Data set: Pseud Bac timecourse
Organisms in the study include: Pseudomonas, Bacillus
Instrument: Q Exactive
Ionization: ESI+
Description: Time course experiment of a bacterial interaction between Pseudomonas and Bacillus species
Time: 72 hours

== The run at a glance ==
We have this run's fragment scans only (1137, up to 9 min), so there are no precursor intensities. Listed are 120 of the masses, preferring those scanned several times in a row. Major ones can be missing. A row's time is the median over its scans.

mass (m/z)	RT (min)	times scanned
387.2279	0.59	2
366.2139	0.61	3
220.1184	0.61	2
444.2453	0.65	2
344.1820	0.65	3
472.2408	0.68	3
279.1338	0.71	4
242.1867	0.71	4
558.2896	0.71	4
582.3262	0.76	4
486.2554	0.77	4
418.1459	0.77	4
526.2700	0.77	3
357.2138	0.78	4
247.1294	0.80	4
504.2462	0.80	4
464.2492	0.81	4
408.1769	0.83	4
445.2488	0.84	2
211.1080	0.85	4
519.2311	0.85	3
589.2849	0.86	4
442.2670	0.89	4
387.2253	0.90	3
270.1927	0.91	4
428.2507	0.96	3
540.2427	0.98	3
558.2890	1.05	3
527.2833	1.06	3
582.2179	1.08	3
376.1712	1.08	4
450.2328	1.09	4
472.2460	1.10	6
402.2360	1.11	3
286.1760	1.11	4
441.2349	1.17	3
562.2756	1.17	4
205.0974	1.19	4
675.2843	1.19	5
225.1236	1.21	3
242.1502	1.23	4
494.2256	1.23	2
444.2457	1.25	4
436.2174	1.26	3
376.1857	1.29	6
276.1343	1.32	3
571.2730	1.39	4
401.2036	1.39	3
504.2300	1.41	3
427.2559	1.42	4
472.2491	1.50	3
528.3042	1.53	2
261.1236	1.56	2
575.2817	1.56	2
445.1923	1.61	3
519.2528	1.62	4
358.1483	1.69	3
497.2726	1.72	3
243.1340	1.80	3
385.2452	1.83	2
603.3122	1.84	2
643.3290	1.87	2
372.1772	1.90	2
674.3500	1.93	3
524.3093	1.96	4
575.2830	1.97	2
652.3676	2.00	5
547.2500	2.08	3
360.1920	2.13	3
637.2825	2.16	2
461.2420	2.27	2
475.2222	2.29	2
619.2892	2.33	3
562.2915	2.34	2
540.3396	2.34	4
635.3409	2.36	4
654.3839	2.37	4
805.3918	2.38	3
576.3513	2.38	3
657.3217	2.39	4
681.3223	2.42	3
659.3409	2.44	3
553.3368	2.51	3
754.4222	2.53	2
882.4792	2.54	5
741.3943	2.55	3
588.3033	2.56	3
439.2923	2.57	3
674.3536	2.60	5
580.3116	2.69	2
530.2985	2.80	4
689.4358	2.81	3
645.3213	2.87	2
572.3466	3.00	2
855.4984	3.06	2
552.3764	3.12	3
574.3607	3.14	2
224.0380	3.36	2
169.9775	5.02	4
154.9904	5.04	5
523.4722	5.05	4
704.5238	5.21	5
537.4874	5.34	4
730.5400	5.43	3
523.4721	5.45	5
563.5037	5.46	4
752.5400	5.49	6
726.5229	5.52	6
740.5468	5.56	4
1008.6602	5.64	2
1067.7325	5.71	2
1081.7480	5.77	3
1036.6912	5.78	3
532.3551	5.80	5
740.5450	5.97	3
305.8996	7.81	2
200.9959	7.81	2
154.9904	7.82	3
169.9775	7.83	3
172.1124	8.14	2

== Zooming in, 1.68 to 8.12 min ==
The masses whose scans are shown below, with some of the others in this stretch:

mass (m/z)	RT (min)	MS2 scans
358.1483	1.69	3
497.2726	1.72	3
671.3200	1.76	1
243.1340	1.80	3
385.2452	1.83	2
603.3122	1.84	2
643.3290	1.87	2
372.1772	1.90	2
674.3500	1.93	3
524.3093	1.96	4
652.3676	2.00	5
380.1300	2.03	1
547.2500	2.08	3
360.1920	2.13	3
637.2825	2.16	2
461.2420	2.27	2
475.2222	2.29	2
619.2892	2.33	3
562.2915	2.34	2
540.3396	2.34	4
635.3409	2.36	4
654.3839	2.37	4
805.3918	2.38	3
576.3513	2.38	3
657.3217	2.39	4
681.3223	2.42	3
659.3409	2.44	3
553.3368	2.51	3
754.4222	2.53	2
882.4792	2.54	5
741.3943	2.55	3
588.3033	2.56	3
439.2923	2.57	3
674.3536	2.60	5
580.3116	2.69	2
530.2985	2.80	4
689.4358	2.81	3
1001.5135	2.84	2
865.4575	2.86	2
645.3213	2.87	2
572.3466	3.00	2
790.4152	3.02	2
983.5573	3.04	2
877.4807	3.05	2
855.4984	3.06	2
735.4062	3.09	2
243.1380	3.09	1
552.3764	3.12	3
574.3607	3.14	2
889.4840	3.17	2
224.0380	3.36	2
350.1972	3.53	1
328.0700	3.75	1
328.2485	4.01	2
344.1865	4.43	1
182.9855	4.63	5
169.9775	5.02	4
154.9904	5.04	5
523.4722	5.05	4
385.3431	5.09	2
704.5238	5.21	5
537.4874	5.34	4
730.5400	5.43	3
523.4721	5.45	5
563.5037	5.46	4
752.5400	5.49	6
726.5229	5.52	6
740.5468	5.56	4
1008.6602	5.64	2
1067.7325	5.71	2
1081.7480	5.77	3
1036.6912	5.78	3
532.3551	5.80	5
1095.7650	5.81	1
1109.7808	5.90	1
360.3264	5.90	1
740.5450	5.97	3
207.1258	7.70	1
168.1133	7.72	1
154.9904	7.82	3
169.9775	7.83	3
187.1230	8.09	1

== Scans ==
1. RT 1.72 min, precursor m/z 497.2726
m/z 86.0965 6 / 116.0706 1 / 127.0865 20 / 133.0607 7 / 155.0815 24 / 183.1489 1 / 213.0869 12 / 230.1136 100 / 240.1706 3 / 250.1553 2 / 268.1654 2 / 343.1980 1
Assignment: [M+H]+ of C22H36N6O7; a weak lead is CCC(C)C(NC(=O)C1CCCN1C(=O)CN)C(=O)N1CCCC1C(=O)NC(CC(N)=O)C(=O)O or something close to it. Class: Polypeptides.
Assigned peaks: 230.1136 = C9H16N3O4+ | 213.0869 = C9H13N2O4+ | 155.0815 = C7H11N2O2+ | 133.0607 = C4H9N2O3+ | 127.0865 = C6H11N2O+ | 86.0965 = C5H12N+

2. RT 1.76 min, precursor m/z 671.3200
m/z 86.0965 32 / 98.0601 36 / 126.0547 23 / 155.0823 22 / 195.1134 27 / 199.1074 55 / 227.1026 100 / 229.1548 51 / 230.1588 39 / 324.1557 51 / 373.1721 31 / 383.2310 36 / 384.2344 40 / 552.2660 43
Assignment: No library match. Formula: undetermined. By mass alone: 98.0601 C5H8NO+, 86.0965 C5H12N+.

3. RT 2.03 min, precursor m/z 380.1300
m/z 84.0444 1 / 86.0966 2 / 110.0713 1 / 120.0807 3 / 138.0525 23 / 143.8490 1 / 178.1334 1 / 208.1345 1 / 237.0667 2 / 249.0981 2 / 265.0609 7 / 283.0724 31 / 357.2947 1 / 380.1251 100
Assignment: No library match. Formula: undetermined. By mass alone: 120.0807 C8H10N+, 86.0966 C5H12N+.

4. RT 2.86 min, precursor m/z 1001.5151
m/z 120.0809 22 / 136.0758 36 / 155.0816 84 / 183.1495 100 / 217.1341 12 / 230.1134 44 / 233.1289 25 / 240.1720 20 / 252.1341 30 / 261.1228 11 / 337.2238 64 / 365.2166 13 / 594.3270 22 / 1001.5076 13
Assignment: [M+H]+ of C50H68N10O12; a weak lead is CCC(C)C(NC(=O)C1CCCN1C(=O)CNC(=O)C1CCCN1C(=O)C(Cc1ccccc1)NC(=O)C1CCCN1C(=O)C(N)Cc1ccc(O)cc1)C(=O)N1CCCC1C(=O)NC(CC(N)=O)C(=O)O or something close to it.
Candidates for C50H68N10O12 [M+H]+, with the chance of each: CCC(C)C(NC(=O)C1CCCN1C(=O)CNC(=O)C1CCCN1C(=O)C(Cc1ccccc1)NC(=O)C1CCCN1C(=O)C(N)Cc1ccc(O)cc1)C(=O)N1CCCC1C(=O)NC(CC(N)=O)C(=O)O 0.39 | not listed 0.61
Assigned peaks: 1001.5076 = precursor | 261.1228 = C14H17N2O3+ | 252.1341 = C12H18N3O3+ | 233.1289 = C13H17N2O2+ | 230.1134 = C9H16N3O4+ | 217.1341 = C13H17N2O+ | 183.1495 = C10H19N2O+ | 155.0816 = C7H11N2O2+ | 136.0758 = C8H10NO+ | 120.0809 = C8H10N+

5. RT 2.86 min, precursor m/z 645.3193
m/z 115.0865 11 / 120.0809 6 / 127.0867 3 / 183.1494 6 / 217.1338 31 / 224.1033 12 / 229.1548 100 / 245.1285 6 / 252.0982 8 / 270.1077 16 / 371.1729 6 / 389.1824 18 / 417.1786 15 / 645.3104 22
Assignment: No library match. Formula: undetermined. By mass alone: 120.0809 C8H10N+, 115.0865 C5H11N2O+.

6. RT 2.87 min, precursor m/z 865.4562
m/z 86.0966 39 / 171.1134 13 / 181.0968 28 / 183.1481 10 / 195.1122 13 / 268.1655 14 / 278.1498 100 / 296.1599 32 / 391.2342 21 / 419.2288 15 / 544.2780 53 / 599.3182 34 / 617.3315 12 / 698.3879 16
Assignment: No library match. Formula: undetermined. By mass alone: 86.0966 C5H12N+.

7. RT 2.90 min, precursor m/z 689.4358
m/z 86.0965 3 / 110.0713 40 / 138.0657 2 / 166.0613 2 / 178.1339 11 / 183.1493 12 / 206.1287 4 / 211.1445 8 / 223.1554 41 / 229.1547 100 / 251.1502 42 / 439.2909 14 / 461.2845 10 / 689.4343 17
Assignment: [M+H]+ of C34H56N8O7; a weak lead is CC(C)CC(NC(=O)C1CCCN1C(=O)C(CC(C)C)NC(=O)C1CCCN1C(=O)C(CC(C)C)NC(=O)C(N)Cc1cnc[nH]1)C(=O)O or something close to it.
Candidates for C34H56N8O7 [M+H]+, with the chance of each: CC(C)CC(NC(=O)C1CCCN1C(=O)C(CC(C)C)NC(=O)C1CCCN1C(=O)C(CC(C)C)NC(=O)C(N)Cc1cnc[nH]1)C(=O)O 0.31 | CC(C)CC(N)C(=O)NC(Cc1cnc[nH]1)C(=O)NC(CC(C)C)C(=O)N1CCCC1C(=O)NC(CC(C)C)C(=O)N1CCCC1C(=O)O 0.04 | not listed 0.65
Assigned peaks: 689.4343 = precursor | 461.2845 = C18H37N8O6+ | 439.2909 = C22H39N4O5+ | 229.1547 = C11H21N2O3+ | 223.1554 = C11H19N4O+ | 211.1445 = C11H19N2O2+ | 183.1493 = C10H19N2O+ | 178.1339 = C10H16N3+ | 110.0713 = C5H8N3+

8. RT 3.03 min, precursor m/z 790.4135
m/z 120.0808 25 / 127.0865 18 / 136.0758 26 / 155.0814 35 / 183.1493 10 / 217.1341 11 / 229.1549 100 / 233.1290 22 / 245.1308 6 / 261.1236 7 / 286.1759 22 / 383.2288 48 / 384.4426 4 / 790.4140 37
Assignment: [M+H]+ of C41H55N7O9; probably CCC(C)C(NC(=O)C1CCCN1C(=O)CNC(=O)C1CCCN1C(=O)C(Cc1ccccc1)NC(=O)C1CCCN1C(=O)C(N)Cc1ccc(O)cc1)C(=O)O or a near isomer.
Assigned peaks: 790.4140 = precursor | 286.1759 = C13H24N3O4+ | 261.1236 = C14H17N2O3+ | 233.1290 = C13H17N2O2+ | 229.1549 = C11H21N2O3+ | 217.1341 = C13H17N2O+ | 183.1493 = C10H19N2O+ | 155.0814 = C7H11N2O2+ | 136.0758 = C8H10NO+ | 127.0865 = C6H11N2O+ | 120.0808 = C8H10N+

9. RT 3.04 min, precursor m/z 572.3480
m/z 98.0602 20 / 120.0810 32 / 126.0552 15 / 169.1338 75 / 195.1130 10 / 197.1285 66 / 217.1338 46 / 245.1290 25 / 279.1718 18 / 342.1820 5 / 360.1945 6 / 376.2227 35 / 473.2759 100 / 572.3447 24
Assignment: [M+H]+ of C30H45N5O6; a weak lead is CC(C)CC(NC(=O)C(Cc1ccccc1)NC(=O)C1CCCN1C(=O)C1CCCN1C(=O)C(N)C(C)C)C(=O)O or something close to it.
Assigned peaks: 572.3447 = precursor | 473.2759 = C25H37N4O5+ (loss of C5H9NO) | 376.2227 = C20H30N3O4+ | 342.1820 = C19H24N3O3+ | 279.1718 = C15H23N2O3+ | 245.1290 = C14H17N2O2+ | 217.1338 = C13H17N2O+ | 197.1285 = C10H17N2O2+ | 195.1130 = C10H15N2O2+ | 169.1338 = C9H17N2O+ | 126.0552 = C6H8NO2+ | 120.0810 = C8H10N+ | 98.0602 = C5H8NO+

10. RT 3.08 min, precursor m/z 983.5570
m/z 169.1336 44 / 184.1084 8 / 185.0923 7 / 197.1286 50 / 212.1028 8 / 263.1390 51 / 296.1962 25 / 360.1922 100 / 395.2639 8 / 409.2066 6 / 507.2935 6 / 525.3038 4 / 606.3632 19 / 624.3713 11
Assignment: Likely formula C48H74N10O12 ([M+H]+, ion C48H75N10O12+).
Assigned peaks: 296.1962 = C15H26N3O3+ | 263.1390 = C14H19N2O3+ | 212.1028 = C9H14N3O3+ | 197.1286 = C10H17N2O2+ | 185.0923 = C8H13N2O3+ | 184.1084 = C8H14N3O2+ | 169.1336 = C9H17N2O+

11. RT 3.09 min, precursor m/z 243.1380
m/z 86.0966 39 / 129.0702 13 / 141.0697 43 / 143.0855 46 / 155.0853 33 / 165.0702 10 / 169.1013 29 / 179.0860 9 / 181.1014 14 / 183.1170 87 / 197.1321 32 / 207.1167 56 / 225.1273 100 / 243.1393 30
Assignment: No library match. Formula: undetermined. Mass differences fit H2O to 225.1273, 2 H2O to 207.1167, CH2O2 to 197.1321, C2H4O2 to 183.1170. By mass alone: 169.1013 C13H13+, 155.0853 C12H11+, 143.0855 C11H11+, 141.0697 C11H9+, 129.0702 C10H9+, 86.0966 C5H12N+.

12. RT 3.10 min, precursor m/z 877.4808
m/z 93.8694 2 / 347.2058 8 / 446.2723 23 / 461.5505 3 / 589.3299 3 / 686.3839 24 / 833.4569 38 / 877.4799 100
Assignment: Tentative composition C43H66N8NaO10+.
Assigned peaks: 877.4799 = precursor | 686.3839 = C32H53N7NaO8+

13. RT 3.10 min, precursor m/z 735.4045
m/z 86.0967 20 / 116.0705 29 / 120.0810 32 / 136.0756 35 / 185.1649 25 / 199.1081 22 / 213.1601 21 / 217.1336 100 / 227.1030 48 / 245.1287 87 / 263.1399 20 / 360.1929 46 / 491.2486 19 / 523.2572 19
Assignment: Likely formula C39H54N6O8 ([M+H]+, ion C39H55N6O8+). This scan alone may not settle the call.
Candidates for C39H54N6O8 [M+H]+, with the chance of each: CC(C)CC(N)C(=O)NC(C(=O)NC(Cc1ccc(O)cc1)C(=O)N1CCCC1C(=O)NC(Cc1ccccc1)C(=O)N1CCCC1C(=O)O)C(C)C 0.41 | not listed 0.59
Assigned peaks: 491.2486 = C24H35N4O7+ | 360.1929 = C19H26N3O4+ | 263.1399 = C14H19N2O3+ | 245.1287 = C14H17N2O2+ | 227.1030 = C10H15N2O4+ | 217.1336 = C13H17N2O+ | 213.1601 = C11H21N2O2+ | 199.1081 = C9H15N2O3+ | 185.1649 = C10H21N2O+ | 136.0756 = C8H10NO+ | 120.0810 = C8H10N+ | 116.0705 = C5H10NO2+ | 86.0967 = C5H12N+

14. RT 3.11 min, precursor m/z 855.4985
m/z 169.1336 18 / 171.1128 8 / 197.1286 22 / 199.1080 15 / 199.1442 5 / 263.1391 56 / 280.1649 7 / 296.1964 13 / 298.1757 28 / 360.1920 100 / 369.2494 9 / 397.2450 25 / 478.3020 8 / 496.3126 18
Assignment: [M+H]+ of C43H66N8O10; a weak lead is CC(C)C(NC(=O)C(NC(=O)C1CCCN1C(=O)C(N)C(C)O)C(C)C)C(=O)NC(C(=O)N1CCCC1C(=O)N1CCCC1C(=O)NC(Cc1ccccc1)C(=O)O)C(C)C or something close to it.
Assigned peaks: 298.1757 = C14H24N3O4+ | 296.1964 = C15H26N3O3+ | 280.1649 = C14H22N3O3+ | 263.1391 = C14H19N2O3+ | 199.1442 = C10H19N2O2+ | 199.1080 = C9H15N2O3+ | 197.1286 = C10H17N2O2+ | 171.1128 = C8H15N2O2+ | 169.1336 = C9H17N2O+

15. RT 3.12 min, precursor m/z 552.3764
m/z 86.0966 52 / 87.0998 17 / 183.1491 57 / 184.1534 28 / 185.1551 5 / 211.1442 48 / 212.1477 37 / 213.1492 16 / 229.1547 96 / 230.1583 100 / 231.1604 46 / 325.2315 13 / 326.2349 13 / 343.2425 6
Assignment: Likely formula C28H49N5O6 ([M+H]+, ion C28H50N5O6+).
Candidates for C28H49N5O6 [M+H]+, with the chance of each: CCC(C)C(N)C(=O)N1CCCC1C(=O)NC(C(=O)N1CCCC1C(=O)NC(C(=O)O)C(C)CC)C(C)CC (in silico) 0.12 | CC(C)CC(N)C(=O)N1CCCC1C(=O)NC(CC(C)C)C(=O)N1CCCC1C(=O)NC(CC(C)C)C(=O)O 0.04 | not listed 0.84
Assigned peaks: 326.2349 = C21H30N2O+• | 229.1547 = C11H21N2O3+ | 211.1442 = C11H19N2O2+ | 183.1491 = C10H19N2O+ | 86.0966 = C5H12N+

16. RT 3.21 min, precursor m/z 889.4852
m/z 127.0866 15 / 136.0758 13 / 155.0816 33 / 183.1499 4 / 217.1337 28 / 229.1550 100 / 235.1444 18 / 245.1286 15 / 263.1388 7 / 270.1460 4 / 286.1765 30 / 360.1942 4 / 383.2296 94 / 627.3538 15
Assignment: [M+H]+ of C46H64N8O10; a weak lead is CCC(C)C(NC(=O)C1CCCN1C(=O)CNC(=O)C1CCCN1C(=O)C(Cc1ccccc1)NC(=O)C1CCCN1C(=O)C(Cc1ccc(O)cc1)NC(=O)C(N)C(C)C)C(=O)O or something close to it. Class: Carboxylic acids and derivatives.
Candidates for C46H64N8O10 [M+H]+, with the chance of each: CCC(C)C(NC(=O)C1CCCN1C(=O)CNC(=O)C1CCCN1C(=O)C(Cc1ccccc1)NC(=O)C1CCCN1C(=O)C(Cc1ccc(O)cc1)NC(=O)C(N)C(C)C)C(=O)O 0.37 | CCC(C)C(NC(=O)C1CCCN1C(=O)CNC(=O)C1CCCN1C(=O)C(Cc1ccccc1)NC(=O)C1CCCN1C(=O)C(NC(=O)C(N)Cc1ccc(O)cc1)C(C)C)C(=O)O (in silico) 0.03 | not listed 0.60
Assigned peaks: 360.1942 = C20H22N7+ | 263.1388 = C14H19N2O3+ | 245.1286 = C14H17N2O2+ | 235.1444 = C13H19N2O2+ | 229.1550 = C11H21N2O3+ | 217.1337 = C13H17N2O+ | 183.1499 = C10H19N2O+ | 155.0816 = C7H11N2O2+ | 136.0758 = C8H10NO+ | 127.0866 = C6H11N2O+

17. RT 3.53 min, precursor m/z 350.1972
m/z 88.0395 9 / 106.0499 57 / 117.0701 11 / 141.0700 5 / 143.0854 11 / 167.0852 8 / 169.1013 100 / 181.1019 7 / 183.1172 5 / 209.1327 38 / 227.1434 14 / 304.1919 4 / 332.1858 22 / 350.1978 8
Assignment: Tentative composition C19H28NO5+.
Assigned peaks: 350.1978 = precursor | 332.1858 = C19H26NO4+ (loss of H2O) | 304.1919 = C18H26NO3+ (loss of CH2O2) | 227.1434 = C16H19O+ | 209.1327 = C16H17+ | 183.1172 = C14H15+ | 181.1019 = C14H13+ | 169.1013 = C13H13+ | 167.0852 = C13H11+ | 143.0854 = C11H11+ | 141.0700 = C11H9+ | 117.0701 = C9H9+ | 106.0499 = C3H8NO3+ | 88.0395 = C3H6NO2+

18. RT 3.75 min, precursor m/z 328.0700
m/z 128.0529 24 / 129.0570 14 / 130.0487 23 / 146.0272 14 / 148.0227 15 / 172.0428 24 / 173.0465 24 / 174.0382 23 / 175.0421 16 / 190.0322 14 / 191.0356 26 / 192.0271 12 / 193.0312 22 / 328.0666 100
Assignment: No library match. Formula: undetermined.

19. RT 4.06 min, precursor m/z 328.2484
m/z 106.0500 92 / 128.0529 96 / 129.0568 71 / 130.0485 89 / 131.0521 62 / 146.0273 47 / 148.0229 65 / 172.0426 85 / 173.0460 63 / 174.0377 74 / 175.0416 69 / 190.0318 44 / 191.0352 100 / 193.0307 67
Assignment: Ion formula C18H34NO4+; adduct and structure open.

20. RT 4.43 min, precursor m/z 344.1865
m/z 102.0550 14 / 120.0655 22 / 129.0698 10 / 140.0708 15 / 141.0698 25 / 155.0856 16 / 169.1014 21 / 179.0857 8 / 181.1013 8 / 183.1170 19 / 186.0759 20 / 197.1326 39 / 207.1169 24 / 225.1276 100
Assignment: Tentative composition C20H26NO4+.
Assigned peaks: 225.1276 = C16H17O+ | 207.1169 = C16H15+ | 197.1326 = C15H17+ | 186.0759 = C8H12NO4+ | 183.1170 = C14H15+ | 181.1013 = C14H13+ | 179.0857 = C14H11+ | 169.1014 = C13H13+ | 155.0856 = C12H11+ | 141.0698 = C11H9+ | 140.0708 = C7H10NO2+ | 129.0698 = C10H9+ | 120.0655 = C4H10NO3+ | 102.0550 = C4H8NO2+

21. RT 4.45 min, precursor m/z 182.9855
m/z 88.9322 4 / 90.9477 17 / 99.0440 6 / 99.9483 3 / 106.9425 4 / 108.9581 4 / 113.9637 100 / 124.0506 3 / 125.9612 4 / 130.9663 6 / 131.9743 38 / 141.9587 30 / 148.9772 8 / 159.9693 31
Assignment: Reads as inorganic or metal-containing ion.

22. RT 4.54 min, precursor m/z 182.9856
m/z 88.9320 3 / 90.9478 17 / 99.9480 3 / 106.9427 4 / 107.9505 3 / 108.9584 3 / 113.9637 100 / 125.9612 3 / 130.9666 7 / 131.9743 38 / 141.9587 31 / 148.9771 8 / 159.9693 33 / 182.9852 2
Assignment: Reads as inorganic or metal-containing ion.

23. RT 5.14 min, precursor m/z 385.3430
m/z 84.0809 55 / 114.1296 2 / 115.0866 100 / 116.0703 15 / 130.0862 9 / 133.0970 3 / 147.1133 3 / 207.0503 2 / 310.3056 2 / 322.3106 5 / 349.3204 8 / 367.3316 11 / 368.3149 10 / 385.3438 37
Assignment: Ornithine-C17:0, CCCCCCCCCCCCCCCCC(=O)NC(CCCN)C(=O)O or a close isomer (C22H44N2O3, [M+H]+).
Candidates for C22H44N2O3 [M+H]+, with the chance of each: Ornithine-C17:0, CCCCCCCCCCCCCCCCC(=O)NC(CCCN)C(=O)O 0.44 | not listed 0.56
Assigned peaks: 385.3438 = precursor | 368.3149 = C22H42NO3+ (loss of NH3) | 367.3316 = C22H43N2O2+ (loss of H2O) | 349.3204 = C22H41N2O+ (loss of 2 H2O) | 322.3106 = C21H40NO+ (loss of CH5NO2) | 130.0862 = C6H12NO2+ | 116.0703 = C5H10NO2+ | 115.0866 = C5H11N2O+ | 84.0809 = C5H10N+

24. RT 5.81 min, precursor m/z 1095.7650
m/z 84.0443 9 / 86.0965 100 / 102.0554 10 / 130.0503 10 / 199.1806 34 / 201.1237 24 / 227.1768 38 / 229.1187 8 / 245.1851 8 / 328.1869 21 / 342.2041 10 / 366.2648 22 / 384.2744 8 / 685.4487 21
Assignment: Likely formula C56H99N7O13 ([M+NH4]+, ion C56H103N8O13+).
Assigned peaks: 229.1187 = C10H17N2O4+ | 201.1237 = C9H17N2O3+ | 199.1806 = C11H23N2O+ | 130.0503 = C5H8NO3+ | 102.0554 = C4H8NO2+ | 86.0965 = C5H12N+ | 84.0443 = C4H6NO+

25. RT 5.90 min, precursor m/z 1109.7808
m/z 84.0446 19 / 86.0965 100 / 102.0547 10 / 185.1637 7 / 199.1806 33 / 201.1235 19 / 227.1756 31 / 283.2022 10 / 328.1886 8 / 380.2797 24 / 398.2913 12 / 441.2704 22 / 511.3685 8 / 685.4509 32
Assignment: Likely formula C57H101N7O13 ([M+NH4]+, ion C57H105N8O13+). Class: Peptidomimetics.
Assigned peaks: 328.1886 = C16H22N7O+ | 283.2022 = C15H27N2O3+ | 227.1756 = C12H23N2O2+ | 201.1235 = C9H17N2O3+ | 199.1806 = C11H23N2O+ | 102.0547 = C4H8NO2+ | 86.0965 = C5H12N+ | 84.0446 = C4H6NO+

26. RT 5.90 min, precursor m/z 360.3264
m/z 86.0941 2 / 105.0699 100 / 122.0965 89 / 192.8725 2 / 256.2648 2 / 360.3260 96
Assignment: [M+H]+ of C24H41NO; a weak lead is C16 0 N-Acyl 2-phenylethylamine, CCCCCCCCCCCCCCCC(=O)NCCc1ccccc1 or something close to it.
Assigned peaks: 360.3260 = precursor | 122.0965 = C8H12N+ | 105.0699 = C8H9+

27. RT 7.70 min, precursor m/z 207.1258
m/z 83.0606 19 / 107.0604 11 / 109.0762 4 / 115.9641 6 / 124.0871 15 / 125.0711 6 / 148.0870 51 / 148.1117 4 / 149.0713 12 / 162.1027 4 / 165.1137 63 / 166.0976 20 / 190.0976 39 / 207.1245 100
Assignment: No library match. Formula: undetermined. By mass alone: 166.0976 C8H12N3O+, 165.1137 C8H13N4+, 162.1027 C9H12N3+, 148.1117 C10H14N+, 148.0870 C8H10N3+, 125.0711 C6H9N2O+, 124.0871 C6H10N3+, 109.0762 C6H9N2+, 107.0604 C6H7N2+, 83.0606 C4H7N2+.

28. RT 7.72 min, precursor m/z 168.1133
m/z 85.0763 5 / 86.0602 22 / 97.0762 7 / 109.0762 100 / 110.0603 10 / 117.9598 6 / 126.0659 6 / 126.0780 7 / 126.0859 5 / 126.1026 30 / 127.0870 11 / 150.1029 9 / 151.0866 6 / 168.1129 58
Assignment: Likely formula C8H13N3O ([M+H]+, ion C8H14N3O+).
Assigned peaks: 168.1129 = precursor | 151.0866 = C8H11N2O+ (loss of NH3) | 150.1029 = C8H12N3+ (loss of H2O) | 127.0870 = C6H11N2O+ (loss of C2H3N) | 126.1026 = C6H12N3+ (loss of C2H2O) | 126.0659 = C5H8N3O+ (loss of C3H6) | 110.0603 = C6H8NO+ (loss of C2H6N2) | 109.0762 = C6H9N2+ (loss of C2H5NO) | 97.0762 = C5H9N2+ (loss of C3H5NO) | 86.0602 = C4H8NO+ (loss of C4H6N2) | 85.0763 = C4H9N2+ (loss of C4H5NO)

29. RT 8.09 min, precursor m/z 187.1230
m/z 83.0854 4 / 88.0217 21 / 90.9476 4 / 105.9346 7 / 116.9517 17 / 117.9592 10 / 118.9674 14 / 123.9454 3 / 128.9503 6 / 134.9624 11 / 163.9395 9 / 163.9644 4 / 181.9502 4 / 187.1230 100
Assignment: Reads as inorganic or metal-containing ion.

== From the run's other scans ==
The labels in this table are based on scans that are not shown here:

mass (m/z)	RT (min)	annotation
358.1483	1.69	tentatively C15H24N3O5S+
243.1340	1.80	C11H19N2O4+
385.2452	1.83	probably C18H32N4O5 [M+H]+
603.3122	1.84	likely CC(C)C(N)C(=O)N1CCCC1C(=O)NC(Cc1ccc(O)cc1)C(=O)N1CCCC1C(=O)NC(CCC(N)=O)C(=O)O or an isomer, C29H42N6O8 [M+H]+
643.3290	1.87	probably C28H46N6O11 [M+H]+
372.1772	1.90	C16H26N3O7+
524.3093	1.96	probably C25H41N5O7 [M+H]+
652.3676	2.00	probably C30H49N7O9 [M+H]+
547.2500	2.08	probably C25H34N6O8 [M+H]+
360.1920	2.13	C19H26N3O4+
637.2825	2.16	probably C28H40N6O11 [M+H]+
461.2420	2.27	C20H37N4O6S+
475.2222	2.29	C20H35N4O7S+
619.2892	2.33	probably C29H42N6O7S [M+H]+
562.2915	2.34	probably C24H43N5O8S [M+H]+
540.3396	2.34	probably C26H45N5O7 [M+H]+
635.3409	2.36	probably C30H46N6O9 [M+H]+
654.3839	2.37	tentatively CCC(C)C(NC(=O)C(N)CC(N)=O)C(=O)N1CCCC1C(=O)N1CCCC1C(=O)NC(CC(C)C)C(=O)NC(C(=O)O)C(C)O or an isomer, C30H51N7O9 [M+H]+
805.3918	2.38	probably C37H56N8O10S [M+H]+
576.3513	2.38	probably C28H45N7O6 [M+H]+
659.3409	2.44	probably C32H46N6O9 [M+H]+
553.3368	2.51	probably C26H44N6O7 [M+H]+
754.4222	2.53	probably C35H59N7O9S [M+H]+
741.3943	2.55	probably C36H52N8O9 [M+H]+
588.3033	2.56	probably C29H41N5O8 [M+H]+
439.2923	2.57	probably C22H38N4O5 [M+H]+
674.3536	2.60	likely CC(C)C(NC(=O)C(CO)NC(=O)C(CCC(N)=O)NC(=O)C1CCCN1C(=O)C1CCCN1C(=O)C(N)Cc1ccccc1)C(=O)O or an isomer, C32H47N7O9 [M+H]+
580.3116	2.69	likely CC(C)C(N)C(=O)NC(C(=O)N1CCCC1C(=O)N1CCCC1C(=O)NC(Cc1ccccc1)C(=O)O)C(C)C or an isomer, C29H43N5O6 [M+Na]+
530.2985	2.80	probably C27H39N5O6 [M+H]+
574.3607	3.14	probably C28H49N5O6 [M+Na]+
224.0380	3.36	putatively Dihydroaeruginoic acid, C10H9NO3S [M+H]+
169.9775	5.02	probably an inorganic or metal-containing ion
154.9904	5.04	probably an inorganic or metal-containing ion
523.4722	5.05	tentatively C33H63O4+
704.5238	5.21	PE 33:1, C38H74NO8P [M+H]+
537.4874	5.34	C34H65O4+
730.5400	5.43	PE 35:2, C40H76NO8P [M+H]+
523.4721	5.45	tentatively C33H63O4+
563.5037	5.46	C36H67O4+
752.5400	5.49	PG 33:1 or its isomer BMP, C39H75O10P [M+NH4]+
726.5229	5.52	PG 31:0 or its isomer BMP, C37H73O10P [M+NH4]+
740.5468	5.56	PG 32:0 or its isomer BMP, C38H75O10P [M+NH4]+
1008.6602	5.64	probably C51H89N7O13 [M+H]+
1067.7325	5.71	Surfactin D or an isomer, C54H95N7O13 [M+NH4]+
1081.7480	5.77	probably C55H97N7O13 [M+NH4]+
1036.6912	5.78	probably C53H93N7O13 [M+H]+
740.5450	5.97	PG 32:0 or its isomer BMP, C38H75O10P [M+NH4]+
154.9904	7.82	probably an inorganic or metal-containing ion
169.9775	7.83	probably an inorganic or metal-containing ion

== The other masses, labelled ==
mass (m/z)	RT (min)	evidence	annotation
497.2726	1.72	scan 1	tentatively CCC(C)C(NC(=O)C1CCCN1C(=O)CN)C(=O)N1CCCC1C(=O)NC(CC(N)=O)C(=O)O or an isomer, C22H36N6O7 [M+H]+
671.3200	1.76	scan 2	not assigned
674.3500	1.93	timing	probably [M+Na]+ of the molecule that gives 652.3676 (C30H49N7O9)
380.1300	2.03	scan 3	not assigned
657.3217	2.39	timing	probably [M+Na]+ of the molecule that gives 635.3409 (C30H46N6O9)
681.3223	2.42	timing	probably [M+Na]+ of the molecule that gives 659.3409 (C32H46N6O9)
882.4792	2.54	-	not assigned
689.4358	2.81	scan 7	tentatively CC(C)CC(NC(=O)C1CCCN1C(=O)C(CC(C)C)NC(=O)C1CCCN1C(=O)C(CC(C)C)NC(=O)C(N)Cc1cnc[nH]1)C(=O)O or an isomer, C34H56N8O7 [M+H]+
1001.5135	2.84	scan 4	tentatively CCC(C)C(NC(=O)C1CCCN1C(=O)CNC(=O)C1CCCN1C(=O)C(Cc1ccccc1)NC(=O)C1CCCN1C(=O)C(N)Cc1ccc(O)cc1)C(=O)N1CCCC1C(=O)NC(CC(N)=O)C(=O)O or an isomer, C50H68N10O12 [M+H]+
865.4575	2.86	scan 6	not assigned
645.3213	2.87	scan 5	not assigned
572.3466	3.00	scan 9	tentatively CC(C)CC(NC(=O)C(Cc1ccccc1)NC(=O)C1CCCN1C(=O)C1CCCN1C(=O)C(N)C(C)C)C(=O)O or an isomer, C30H45N5O6 [M+H]+
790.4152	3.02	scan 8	likely CCC(C)C(NC(=O)C1CCCN1C(=O)CNC(=O)C1CCCN1C(=O)C(Cc1ccccc1)NC(=O)C1CCCN1C(=O)C(N)Cc1ccc(O)cc1)C(=O)O or an isomer, C41H55N7O9 [M+H]+
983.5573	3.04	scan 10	probably C48H74N10O12 [M+H]+
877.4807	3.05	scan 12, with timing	probably [M+Na]+ of the molecule that gives 855.4984 (C43H66N8O10)
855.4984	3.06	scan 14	tentatively CC(C)C(NC(=O)C(NC(=O)C1CCCN1C(=O)C(N)C(C)O)C(C)C)C(=O)NC(C(=O)N1CCCC1C(=O)N1CCCC1C(=O)NC(Cc1ccccc1)C(=O)O)C(C)C or an isomer, C43H66N8O10 [M+H]+
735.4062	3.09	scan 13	probably C39H54N6O8 [M+H]+
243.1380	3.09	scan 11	not assigned
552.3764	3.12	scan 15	probably C28H49N5O6 [M+H]+
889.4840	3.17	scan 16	tentatively CCC(C)C(NC(=O)C1CCCN1C(=O)CNC(=O)C1CCCN1C(=O)C(Cc1ccccc1)NC(=O)C1CCCN1C(=O)C(Cc1ccc(O)cc1)NC(=O)C(N)C(C)C)C(=O)O or an isomer, C46H64N8O10 [M+H]+
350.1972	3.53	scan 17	tentatively C19H28NO5+
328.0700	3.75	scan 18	not assigned
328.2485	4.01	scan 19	probably C18H34NO4+
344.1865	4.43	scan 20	tentatively C20H26NO4+
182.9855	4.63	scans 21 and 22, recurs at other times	probably an inorganic or metal-containing ion (perhaps background, or a peak's tail)
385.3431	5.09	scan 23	Ornithine-C17:0 or an isomer, C22H44N2O3 [M+H]+
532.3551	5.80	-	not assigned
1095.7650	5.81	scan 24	probably C56H99N7O13 [M+NH4]+
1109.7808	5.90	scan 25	probably C57H101N7O13 [M+NH4]+
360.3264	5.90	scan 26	tentatively C16 0 N-Acyl 2-phenylethylamine or an isomer, C24H41NO [M+H]+
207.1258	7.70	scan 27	not assigned
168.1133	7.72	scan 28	probably C8H13N3O [M+H]+
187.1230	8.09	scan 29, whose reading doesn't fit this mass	not assigned

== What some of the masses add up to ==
- At 2.00 min, 2 masses probably come from one molecule, C30H49N7O9: 652.3676 [M+H]+ and 674.3500 [M+Na]+.
- At 2.36 min, 2 masses probably come from one molecule, C30H46N6O9: 635.3409 [M+H]+ and 657.3217 [M+Na]+.
- At 2.44 min, 2 masses probably come from one molecule, C32H46N6O9: 659.3409 [M+H]+ and 681.3223 [M+Na]+.
- At 3.06 min, 2 masses probably come from one molecule, tentatively CC(C)C(NC(=O)C(NC(=O)C1CCCN1C(=O)C(N)C(C)O)C(C)C)C(=O)NC(C(=O)N1CCCC1C(=O)N1CCCC1C(=O)NC(Cc1ccccc1)C(=O)O)C(C)C or an isomer (C43H66N8O10): 855.4984 [M+H]+ and 877.4807 [M+Na]+.